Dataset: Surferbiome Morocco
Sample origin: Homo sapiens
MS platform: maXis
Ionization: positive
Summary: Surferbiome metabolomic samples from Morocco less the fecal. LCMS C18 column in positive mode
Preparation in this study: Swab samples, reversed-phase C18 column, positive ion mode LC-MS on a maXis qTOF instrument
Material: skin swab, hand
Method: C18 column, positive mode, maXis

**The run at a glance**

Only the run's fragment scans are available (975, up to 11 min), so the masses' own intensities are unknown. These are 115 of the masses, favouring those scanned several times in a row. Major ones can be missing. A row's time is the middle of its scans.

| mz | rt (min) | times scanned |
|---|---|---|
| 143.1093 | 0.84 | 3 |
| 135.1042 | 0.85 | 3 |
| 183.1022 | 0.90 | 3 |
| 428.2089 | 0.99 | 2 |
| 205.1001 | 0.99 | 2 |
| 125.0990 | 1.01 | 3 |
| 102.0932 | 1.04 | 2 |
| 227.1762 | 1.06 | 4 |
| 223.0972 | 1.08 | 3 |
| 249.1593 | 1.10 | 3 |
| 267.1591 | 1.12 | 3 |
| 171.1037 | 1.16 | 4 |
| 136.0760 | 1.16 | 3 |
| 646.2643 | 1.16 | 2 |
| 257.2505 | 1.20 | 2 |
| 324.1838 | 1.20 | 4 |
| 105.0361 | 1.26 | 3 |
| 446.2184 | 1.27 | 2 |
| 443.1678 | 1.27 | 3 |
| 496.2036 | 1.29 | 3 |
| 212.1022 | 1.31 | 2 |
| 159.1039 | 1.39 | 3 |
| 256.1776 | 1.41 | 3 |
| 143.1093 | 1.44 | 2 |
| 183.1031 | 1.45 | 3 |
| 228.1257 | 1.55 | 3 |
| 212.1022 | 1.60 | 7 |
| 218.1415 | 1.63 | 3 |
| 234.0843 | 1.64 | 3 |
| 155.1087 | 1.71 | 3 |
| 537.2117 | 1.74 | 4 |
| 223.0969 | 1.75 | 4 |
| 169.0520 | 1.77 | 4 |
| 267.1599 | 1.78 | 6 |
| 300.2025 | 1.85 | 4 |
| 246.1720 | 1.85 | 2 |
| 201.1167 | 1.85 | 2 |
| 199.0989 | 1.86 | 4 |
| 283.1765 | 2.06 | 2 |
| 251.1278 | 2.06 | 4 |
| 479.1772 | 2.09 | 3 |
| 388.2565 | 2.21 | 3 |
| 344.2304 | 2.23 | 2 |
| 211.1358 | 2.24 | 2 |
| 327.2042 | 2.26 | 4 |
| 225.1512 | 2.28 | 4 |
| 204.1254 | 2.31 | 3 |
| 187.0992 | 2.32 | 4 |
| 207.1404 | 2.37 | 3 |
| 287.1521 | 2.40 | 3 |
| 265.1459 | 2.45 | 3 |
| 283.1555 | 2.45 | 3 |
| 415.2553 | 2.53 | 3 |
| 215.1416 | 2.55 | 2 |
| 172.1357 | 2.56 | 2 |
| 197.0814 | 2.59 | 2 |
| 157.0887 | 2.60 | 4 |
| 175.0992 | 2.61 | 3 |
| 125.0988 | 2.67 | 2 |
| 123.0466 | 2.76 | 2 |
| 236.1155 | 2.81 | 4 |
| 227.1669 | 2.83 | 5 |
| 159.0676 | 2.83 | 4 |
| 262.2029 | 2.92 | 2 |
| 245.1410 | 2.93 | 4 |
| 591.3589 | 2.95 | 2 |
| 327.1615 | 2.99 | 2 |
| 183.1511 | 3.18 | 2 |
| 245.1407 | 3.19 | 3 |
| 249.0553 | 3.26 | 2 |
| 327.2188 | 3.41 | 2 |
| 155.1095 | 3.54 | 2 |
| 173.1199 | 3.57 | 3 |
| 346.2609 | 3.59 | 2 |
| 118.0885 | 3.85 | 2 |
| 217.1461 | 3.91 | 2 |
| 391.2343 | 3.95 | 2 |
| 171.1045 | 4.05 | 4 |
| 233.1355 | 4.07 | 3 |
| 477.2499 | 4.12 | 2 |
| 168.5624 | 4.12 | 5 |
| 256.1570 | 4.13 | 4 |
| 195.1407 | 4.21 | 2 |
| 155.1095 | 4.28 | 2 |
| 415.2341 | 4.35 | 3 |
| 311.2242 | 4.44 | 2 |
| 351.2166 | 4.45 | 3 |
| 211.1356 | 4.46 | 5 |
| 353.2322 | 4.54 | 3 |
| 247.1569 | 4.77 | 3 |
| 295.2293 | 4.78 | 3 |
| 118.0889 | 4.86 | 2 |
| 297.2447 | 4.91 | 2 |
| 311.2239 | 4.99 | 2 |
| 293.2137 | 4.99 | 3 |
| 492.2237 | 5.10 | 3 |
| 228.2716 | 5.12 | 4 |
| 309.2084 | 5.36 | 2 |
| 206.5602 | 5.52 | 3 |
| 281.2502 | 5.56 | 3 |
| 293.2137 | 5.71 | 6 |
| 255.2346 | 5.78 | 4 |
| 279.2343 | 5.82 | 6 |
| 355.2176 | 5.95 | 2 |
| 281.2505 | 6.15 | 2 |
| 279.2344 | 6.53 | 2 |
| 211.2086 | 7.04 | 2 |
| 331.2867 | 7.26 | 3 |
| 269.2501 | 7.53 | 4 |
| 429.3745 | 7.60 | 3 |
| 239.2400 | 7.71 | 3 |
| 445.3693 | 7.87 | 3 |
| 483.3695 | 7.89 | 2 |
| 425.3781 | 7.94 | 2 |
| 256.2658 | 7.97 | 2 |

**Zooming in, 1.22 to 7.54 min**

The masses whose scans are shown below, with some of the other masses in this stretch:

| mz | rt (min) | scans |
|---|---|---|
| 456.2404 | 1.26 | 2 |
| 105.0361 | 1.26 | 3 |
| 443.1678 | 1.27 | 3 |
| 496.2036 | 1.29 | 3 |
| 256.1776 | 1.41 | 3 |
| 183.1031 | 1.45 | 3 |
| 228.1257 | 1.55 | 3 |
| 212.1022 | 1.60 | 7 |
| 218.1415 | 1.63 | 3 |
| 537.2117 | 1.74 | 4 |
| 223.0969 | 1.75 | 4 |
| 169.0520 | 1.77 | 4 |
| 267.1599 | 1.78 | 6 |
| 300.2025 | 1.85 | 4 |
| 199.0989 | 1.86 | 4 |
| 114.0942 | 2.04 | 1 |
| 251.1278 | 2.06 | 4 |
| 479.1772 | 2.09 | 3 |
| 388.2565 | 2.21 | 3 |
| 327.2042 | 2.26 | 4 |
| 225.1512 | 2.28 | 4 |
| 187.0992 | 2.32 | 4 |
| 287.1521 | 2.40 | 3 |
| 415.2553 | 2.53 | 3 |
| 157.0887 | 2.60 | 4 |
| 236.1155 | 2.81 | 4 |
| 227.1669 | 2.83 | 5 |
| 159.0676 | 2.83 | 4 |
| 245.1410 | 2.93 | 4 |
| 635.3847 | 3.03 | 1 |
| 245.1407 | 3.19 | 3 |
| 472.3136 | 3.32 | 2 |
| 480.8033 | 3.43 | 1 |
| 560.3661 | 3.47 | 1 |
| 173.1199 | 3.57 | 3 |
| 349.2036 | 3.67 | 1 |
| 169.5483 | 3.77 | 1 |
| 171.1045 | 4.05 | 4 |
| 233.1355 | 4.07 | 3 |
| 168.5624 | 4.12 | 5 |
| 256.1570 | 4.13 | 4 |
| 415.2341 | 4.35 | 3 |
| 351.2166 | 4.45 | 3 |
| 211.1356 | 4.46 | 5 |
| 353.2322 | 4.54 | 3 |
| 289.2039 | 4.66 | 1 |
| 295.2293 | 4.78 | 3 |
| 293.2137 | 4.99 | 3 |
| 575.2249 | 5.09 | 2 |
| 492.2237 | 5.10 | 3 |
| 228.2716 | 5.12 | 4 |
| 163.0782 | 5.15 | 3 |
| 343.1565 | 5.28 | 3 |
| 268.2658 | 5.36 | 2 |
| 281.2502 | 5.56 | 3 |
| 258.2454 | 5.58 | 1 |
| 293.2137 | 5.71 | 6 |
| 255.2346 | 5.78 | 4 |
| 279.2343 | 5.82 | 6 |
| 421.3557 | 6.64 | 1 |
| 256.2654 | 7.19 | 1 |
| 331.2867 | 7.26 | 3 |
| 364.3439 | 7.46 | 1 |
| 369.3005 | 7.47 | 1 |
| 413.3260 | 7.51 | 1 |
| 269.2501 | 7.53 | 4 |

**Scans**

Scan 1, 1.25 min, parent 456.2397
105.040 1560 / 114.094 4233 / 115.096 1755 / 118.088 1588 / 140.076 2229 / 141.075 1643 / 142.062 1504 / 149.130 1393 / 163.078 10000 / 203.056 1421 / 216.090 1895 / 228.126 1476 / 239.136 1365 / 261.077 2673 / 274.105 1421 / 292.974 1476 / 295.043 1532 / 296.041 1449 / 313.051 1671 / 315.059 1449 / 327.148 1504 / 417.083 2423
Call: Low-mass fragments fit 118.088 C5H12NO2+, 114.094 C6H12NO+. No confident formula. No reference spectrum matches.

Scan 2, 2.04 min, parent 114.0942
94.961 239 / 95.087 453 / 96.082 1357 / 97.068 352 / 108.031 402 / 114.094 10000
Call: Precursor loses NH3 to 97.068. No confident formula. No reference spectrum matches.

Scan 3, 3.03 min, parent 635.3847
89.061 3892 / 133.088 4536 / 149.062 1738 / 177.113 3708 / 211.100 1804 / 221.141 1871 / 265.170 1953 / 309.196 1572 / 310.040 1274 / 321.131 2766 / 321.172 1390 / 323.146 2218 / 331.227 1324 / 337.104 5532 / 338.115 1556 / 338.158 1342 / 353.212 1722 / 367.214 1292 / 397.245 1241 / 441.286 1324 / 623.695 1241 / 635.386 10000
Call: Ion formula probably C28H59O15+.

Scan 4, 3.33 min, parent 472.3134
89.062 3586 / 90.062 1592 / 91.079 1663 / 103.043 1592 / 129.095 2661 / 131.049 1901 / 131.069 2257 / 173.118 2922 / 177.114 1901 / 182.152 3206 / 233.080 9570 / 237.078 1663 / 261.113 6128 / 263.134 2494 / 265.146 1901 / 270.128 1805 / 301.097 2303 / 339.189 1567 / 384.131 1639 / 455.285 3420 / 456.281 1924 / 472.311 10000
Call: Precursor loses NH3 to 455.285. Low-mass fragments fit 89.062 C4H9O2+. No confident formula. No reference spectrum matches.

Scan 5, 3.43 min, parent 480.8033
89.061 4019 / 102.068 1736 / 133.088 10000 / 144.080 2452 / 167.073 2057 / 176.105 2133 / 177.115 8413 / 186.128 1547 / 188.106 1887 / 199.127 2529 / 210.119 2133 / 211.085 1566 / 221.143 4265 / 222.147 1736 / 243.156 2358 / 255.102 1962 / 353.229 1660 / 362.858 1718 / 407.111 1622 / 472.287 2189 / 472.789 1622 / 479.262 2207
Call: Low-mass fragments fit 89.061 C4H9O2+. No confident formula. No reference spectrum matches.

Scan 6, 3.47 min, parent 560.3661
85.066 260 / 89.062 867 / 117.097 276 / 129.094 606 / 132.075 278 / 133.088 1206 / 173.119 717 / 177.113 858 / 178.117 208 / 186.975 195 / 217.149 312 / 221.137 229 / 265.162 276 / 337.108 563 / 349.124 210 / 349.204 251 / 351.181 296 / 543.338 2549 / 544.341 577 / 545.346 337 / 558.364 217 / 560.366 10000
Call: Precursor loses NH3 to 543.338. Low-mass fragments fit 89.062 C4H9O2+. No confident formula. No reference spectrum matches.

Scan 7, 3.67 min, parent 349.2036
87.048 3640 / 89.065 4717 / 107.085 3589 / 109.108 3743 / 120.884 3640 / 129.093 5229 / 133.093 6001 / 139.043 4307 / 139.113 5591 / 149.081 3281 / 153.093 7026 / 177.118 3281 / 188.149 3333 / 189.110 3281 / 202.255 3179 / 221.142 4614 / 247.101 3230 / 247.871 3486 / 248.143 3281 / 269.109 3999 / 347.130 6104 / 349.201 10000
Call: Ion formula probably C20H29O5+. Some main peaks are unassigned, so the spectrum may be mixed.

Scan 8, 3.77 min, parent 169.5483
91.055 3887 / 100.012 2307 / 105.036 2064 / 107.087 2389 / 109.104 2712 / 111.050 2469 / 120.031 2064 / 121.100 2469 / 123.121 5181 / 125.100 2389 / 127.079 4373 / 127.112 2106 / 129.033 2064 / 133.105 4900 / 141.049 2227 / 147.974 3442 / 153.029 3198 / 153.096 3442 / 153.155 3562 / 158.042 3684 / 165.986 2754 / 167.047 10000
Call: No confident formula. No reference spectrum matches.

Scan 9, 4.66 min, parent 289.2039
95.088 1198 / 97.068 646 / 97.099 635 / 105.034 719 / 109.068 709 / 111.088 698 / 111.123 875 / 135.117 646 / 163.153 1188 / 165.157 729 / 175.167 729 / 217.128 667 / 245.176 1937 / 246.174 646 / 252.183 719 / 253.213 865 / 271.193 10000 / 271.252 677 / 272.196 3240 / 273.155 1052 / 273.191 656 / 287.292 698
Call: Precursor loses H2O to 271.193. No confident formula. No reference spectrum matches.

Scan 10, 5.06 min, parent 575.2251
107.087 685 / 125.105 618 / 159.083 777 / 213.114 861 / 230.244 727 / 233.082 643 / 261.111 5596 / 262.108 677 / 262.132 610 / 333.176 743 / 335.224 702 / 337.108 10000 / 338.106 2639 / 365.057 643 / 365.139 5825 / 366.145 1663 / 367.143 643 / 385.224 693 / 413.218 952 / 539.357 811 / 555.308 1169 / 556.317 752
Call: Ion formula probably C31H36NaO9+. This scan alone may not settle the call. (p = 0.64).
Peaks: 107.087 = C8H11+; 159.083 = C11H11O+; 213.114 = C11H17O4+; 261.111 = C13H18NaO4+; 333.176 = C19H25O5+

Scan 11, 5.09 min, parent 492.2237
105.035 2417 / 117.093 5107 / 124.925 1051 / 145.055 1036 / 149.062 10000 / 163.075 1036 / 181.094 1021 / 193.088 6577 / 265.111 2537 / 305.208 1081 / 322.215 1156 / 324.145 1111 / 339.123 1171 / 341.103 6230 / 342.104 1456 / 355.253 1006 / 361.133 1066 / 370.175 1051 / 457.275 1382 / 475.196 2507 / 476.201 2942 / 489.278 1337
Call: Precursor loses NH3 to 475.196. No confident formula. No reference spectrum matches.

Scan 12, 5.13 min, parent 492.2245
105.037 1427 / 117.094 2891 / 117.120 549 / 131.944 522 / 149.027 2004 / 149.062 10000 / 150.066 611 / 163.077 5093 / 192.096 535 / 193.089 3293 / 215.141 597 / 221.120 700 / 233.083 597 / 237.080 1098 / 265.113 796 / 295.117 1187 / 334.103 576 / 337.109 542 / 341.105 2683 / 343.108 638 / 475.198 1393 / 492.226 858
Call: Precursor loses NH3 to 475.198. Low-mass fragments fit 117.094 C6H13O2+. No confident formula. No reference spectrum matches.

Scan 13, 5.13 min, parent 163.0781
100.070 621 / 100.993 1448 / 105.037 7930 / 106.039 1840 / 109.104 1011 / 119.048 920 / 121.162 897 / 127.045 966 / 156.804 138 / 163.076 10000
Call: Ion formula probably C10H11O2+. This scan alone may not settle the call. Some main peaks are unassigned, so the spectrum may be mixed.

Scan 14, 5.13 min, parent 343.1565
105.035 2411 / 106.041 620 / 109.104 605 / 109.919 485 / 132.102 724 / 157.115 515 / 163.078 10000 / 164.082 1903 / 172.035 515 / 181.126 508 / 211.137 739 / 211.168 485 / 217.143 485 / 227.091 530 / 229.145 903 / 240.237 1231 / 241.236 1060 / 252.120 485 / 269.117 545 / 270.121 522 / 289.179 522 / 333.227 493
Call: Tentatively Di(propylene glycol) dibenzoate, CC(COCC(C)OC(=O)c1ccccc1)OC(=O)c1ccccc1 (C20H22O5, [M+H]+). (p = 0.54).
Chance of each structure for C20H22O5 [M+H]+: Di(propylene glycol) dibenzoate, CC(COCC(C)OC(=O)c1ccccc1)OC(=O)c1ccccc1: 0.54; 2-(2-benzoyloxypropoxy)propyl benzoate, CC(COC(=O)c1ccccc1)OCC(C)OC(=O)c1ccccc1: 0.07; 3-(3-benzoyloxypropoxy)propyl benzoate, O=C(OCCCOCCCOC(=O)c1ccccc1)c1ccccc1: 0.06; not listed: 0.33
Peaks: 105.035 = C7H5O+; 163.078 = C10H11O2+; 211.137 = C12H19O3+; 269.117 = C17H17O3+ loss of C3H6O2

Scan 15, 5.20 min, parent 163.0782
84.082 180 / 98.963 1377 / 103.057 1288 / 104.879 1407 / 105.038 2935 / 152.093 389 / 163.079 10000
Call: Composition C10H11O2+; not identified further. This scan alone may not settle the call.

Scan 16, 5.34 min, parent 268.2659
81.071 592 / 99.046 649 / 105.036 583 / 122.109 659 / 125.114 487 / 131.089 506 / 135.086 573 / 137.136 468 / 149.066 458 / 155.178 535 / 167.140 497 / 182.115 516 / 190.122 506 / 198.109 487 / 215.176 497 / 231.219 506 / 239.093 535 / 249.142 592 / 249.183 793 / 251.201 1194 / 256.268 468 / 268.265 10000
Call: No confident formula. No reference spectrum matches.

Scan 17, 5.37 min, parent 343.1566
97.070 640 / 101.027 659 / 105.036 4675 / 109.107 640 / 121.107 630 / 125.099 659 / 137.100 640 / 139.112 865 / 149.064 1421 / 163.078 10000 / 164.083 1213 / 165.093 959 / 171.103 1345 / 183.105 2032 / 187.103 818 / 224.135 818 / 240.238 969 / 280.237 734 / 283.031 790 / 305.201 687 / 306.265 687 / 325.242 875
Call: [M+H]+ of C20H22O5; probably Di(propylene glycol) dibenzoate, CC(COCC(C)OC(=O)c1ccccc1)OC(=O)c1ccccc1 or a near isomer. (p = 0.74).
Chance of each structure for C20H22O5 [M+H]+: Di(propylene glycol) dibenzoate, CC(COCC(C)OC(=O)c1ccccc1)OC(=O)c1ccccc1: 0.43; 3-(3-benzoyloxypropoxy)propyl benzoate, O=C(OCCCOCCCOC(=O)c1ccccc1)c1ccccc1: 0.08; 2-(2-benzoyloxypropoxy)propyl benzoate, CC(COC(=O)c1ccccc1)OCC(C)OC(=O)c1ccccc1: 0.06; not listed: 0.43
Peaks: 125.099 = C8H13O+; 139.112 = C9H15O+; 163.078 = C10H11O2+; 165.093 = C10H13O2+; 171.103 = C9H15O3+

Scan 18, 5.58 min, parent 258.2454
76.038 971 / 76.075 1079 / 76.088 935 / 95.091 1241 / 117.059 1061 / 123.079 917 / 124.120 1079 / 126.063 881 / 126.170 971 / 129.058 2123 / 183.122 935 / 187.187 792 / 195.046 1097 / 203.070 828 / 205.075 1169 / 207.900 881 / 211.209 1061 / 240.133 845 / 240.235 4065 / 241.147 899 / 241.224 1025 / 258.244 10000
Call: Ion formula probably C15H32NO2+.

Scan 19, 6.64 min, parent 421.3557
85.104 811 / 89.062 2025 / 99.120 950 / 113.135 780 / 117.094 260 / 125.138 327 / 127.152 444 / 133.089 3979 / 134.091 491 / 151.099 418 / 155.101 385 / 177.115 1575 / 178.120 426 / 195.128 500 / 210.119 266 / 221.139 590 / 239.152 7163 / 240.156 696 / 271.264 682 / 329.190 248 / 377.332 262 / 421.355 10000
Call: Ion formula probably C23H49O6+. This ion alone may not settle the call. (p = 0.59).
Peaks: 113.135 = C8H17+; 151.099 = C6H15O4+; 239.152 = C10H23O6+; 271.264 = C17H35O2+; 421.355 = C23H49O6+ (precursor)

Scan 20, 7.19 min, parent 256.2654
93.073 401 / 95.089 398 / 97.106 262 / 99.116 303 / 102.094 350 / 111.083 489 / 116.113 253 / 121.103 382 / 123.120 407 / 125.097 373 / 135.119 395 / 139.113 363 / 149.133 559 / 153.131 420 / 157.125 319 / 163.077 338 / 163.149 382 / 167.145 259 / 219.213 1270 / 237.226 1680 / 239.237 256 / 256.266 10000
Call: Ion formula probably C16H34NO+. The call may need more than this one scan.

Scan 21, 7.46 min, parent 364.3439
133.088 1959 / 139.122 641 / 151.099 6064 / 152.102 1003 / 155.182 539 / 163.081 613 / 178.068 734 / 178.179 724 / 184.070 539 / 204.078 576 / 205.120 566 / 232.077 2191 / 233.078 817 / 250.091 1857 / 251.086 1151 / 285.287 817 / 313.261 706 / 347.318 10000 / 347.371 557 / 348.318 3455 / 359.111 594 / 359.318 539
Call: [M+NH4]+ of C20H42O4; a weak lead is 2-[2-(2-tetradecoxyethoxy)ethoxy]ethanol, CCCCCCCCCCCCCCOCCOCCOCCO or something close to it. (p = 0.65). Likely class: Organooxygen compounds. This scan alone may not settle the call.
Peaks: 151.099 = C6H15O4+; 155.182 = C11H23+; 347.318 = C20H43O4+ loss of NH3

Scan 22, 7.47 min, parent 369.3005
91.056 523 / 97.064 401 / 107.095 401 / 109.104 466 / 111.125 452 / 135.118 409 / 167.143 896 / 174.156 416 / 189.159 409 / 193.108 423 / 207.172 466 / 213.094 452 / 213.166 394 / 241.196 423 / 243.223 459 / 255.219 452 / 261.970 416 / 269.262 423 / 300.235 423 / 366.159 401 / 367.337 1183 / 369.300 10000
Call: Appears at about the same time as scan 21, and the two masses fit one molecule, C20H42O4, as [M+NH4]+ there and [M+Na]+ here. So this ion is probably C20H42NaO4+.

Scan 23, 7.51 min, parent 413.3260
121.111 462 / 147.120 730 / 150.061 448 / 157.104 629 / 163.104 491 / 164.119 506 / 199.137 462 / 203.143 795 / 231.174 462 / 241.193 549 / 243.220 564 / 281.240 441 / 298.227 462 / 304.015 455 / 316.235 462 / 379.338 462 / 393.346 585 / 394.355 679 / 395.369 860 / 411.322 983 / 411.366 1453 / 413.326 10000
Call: Ion formula probably C22H46NaO5+. This ion alone may not settle the call.

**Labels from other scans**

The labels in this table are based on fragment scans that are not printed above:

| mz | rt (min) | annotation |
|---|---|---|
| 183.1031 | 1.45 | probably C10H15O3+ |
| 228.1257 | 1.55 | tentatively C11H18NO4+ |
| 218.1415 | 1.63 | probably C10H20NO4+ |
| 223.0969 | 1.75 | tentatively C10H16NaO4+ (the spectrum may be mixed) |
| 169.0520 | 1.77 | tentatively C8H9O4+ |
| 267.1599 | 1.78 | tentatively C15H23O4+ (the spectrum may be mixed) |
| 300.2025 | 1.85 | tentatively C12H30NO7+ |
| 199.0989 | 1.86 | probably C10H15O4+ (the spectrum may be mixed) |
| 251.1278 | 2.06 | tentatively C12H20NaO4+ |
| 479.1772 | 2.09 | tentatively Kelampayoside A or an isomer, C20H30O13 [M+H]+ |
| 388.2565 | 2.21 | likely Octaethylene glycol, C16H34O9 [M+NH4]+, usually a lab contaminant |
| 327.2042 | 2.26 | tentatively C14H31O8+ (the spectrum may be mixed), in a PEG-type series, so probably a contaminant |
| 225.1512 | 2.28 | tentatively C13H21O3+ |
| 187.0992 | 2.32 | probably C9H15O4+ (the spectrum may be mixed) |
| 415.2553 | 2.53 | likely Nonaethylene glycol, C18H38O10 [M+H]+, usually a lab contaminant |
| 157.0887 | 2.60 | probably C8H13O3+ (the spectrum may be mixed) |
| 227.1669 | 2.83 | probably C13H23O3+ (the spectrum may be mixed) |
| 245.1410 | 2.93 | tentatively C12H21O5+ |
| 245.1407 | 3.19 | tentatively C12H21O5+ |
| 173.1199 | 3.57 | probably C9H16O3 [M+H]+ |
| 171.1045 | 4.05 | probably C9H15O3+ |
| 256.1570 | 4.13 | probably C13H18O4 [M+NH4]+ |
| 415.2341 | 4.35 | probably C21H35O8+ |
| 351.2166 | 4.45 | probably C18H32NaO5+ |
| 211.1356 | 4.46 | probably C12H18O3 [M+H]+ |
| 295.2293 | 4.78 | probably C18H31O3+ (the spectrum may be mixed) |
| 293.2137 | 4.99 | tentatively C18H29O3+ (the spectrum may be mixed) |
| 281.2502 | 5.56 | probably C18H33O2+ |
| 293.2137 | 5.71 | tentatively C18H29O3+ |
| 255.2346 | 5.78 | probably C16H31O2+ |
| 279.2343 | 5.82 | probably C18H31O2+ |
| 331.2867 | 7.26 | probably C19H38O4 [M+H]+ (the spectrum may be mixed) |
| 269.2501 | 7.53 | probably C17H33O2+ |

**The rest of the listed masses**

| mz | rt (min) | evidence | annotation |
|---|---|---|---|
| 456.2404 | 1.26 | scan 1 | not assigned |
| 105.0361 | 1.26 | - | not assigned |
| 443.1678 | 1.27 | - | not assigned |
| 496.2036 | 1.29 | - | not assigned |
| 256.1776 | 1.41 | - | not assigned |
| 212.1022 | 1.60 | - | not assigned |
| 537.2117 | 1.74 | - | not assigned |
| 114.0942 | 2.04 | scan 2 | not assigned |
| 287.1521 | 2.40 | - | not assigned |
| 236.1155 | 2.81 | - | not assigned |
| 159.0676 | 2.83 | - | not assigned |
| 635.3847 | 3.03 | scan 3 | tentatively C28H59O15+ |
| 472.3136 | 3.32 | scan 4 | not assigned |
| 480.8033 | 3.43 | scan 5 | not assigned |
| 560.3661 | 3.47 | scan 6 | not assigned |
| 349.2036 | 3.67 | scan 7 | tentatively C20H29O5+ (the spectrum may be mixed) |
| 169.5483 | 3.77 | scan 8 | not assigned |
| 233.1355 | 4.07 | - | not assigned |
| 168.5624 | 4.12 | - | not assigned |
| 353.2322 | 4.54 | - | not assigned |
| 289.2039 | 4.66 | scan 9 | not assigned |
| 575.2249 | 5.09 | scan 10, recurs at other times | tentatively C31H36NaO9+ (perhaps background, or a peak's tail) |
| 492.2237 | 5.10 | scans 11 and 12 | not assigned |
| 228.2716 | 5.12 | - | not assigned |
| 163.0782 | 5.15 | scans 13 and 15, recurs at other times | tentatively C10H11O2+ (the spectrum may be mixed) (perhaps background, or a peak's tail) |
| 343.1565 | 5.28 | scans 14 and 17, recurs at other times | likely Di(propylene glycol) dibenzoate or an isomer, C20H22O5 [M+H]+, usually a lab contaminant (perhaps background, or a peak's tail) |
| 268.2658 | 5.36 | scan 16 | not assigned |
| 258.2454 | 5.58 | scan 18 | tentatively C15H32NO2+ |
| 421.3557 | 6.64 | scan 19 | tentatively C23H49O6+ |
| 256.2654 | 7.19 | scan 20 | tentatively C16H34NO+ |
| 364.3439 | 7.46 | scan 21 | tentatively 2-[2-(2-tetradecoxyethoxy)ethoxy]ethanol or an isomer, C20H42O4 [M+NH4]+, usually a lab contaminant |
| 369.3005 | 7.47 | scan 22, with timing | probably [M+Na]+ of the molecule that gives 364.3439 (tentatively 2-[2-(2-tetradecoxyethoxy)ethoxy]ethanol or an isomer), usually a lab contaminant |
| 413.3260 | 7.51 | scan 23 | tentatively C22H46NaO5+ |

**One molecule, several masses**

- At 7.46 min, 2 masses probably come from one molecule, tentatively 2-[2-(2-tetradecoxyethoxy)ethoxy]ethanol or an isomer (C20H42O4), usually a lab contaminant: 364.3439 [M+NH4]+ and 369.3005 [M+Na]+.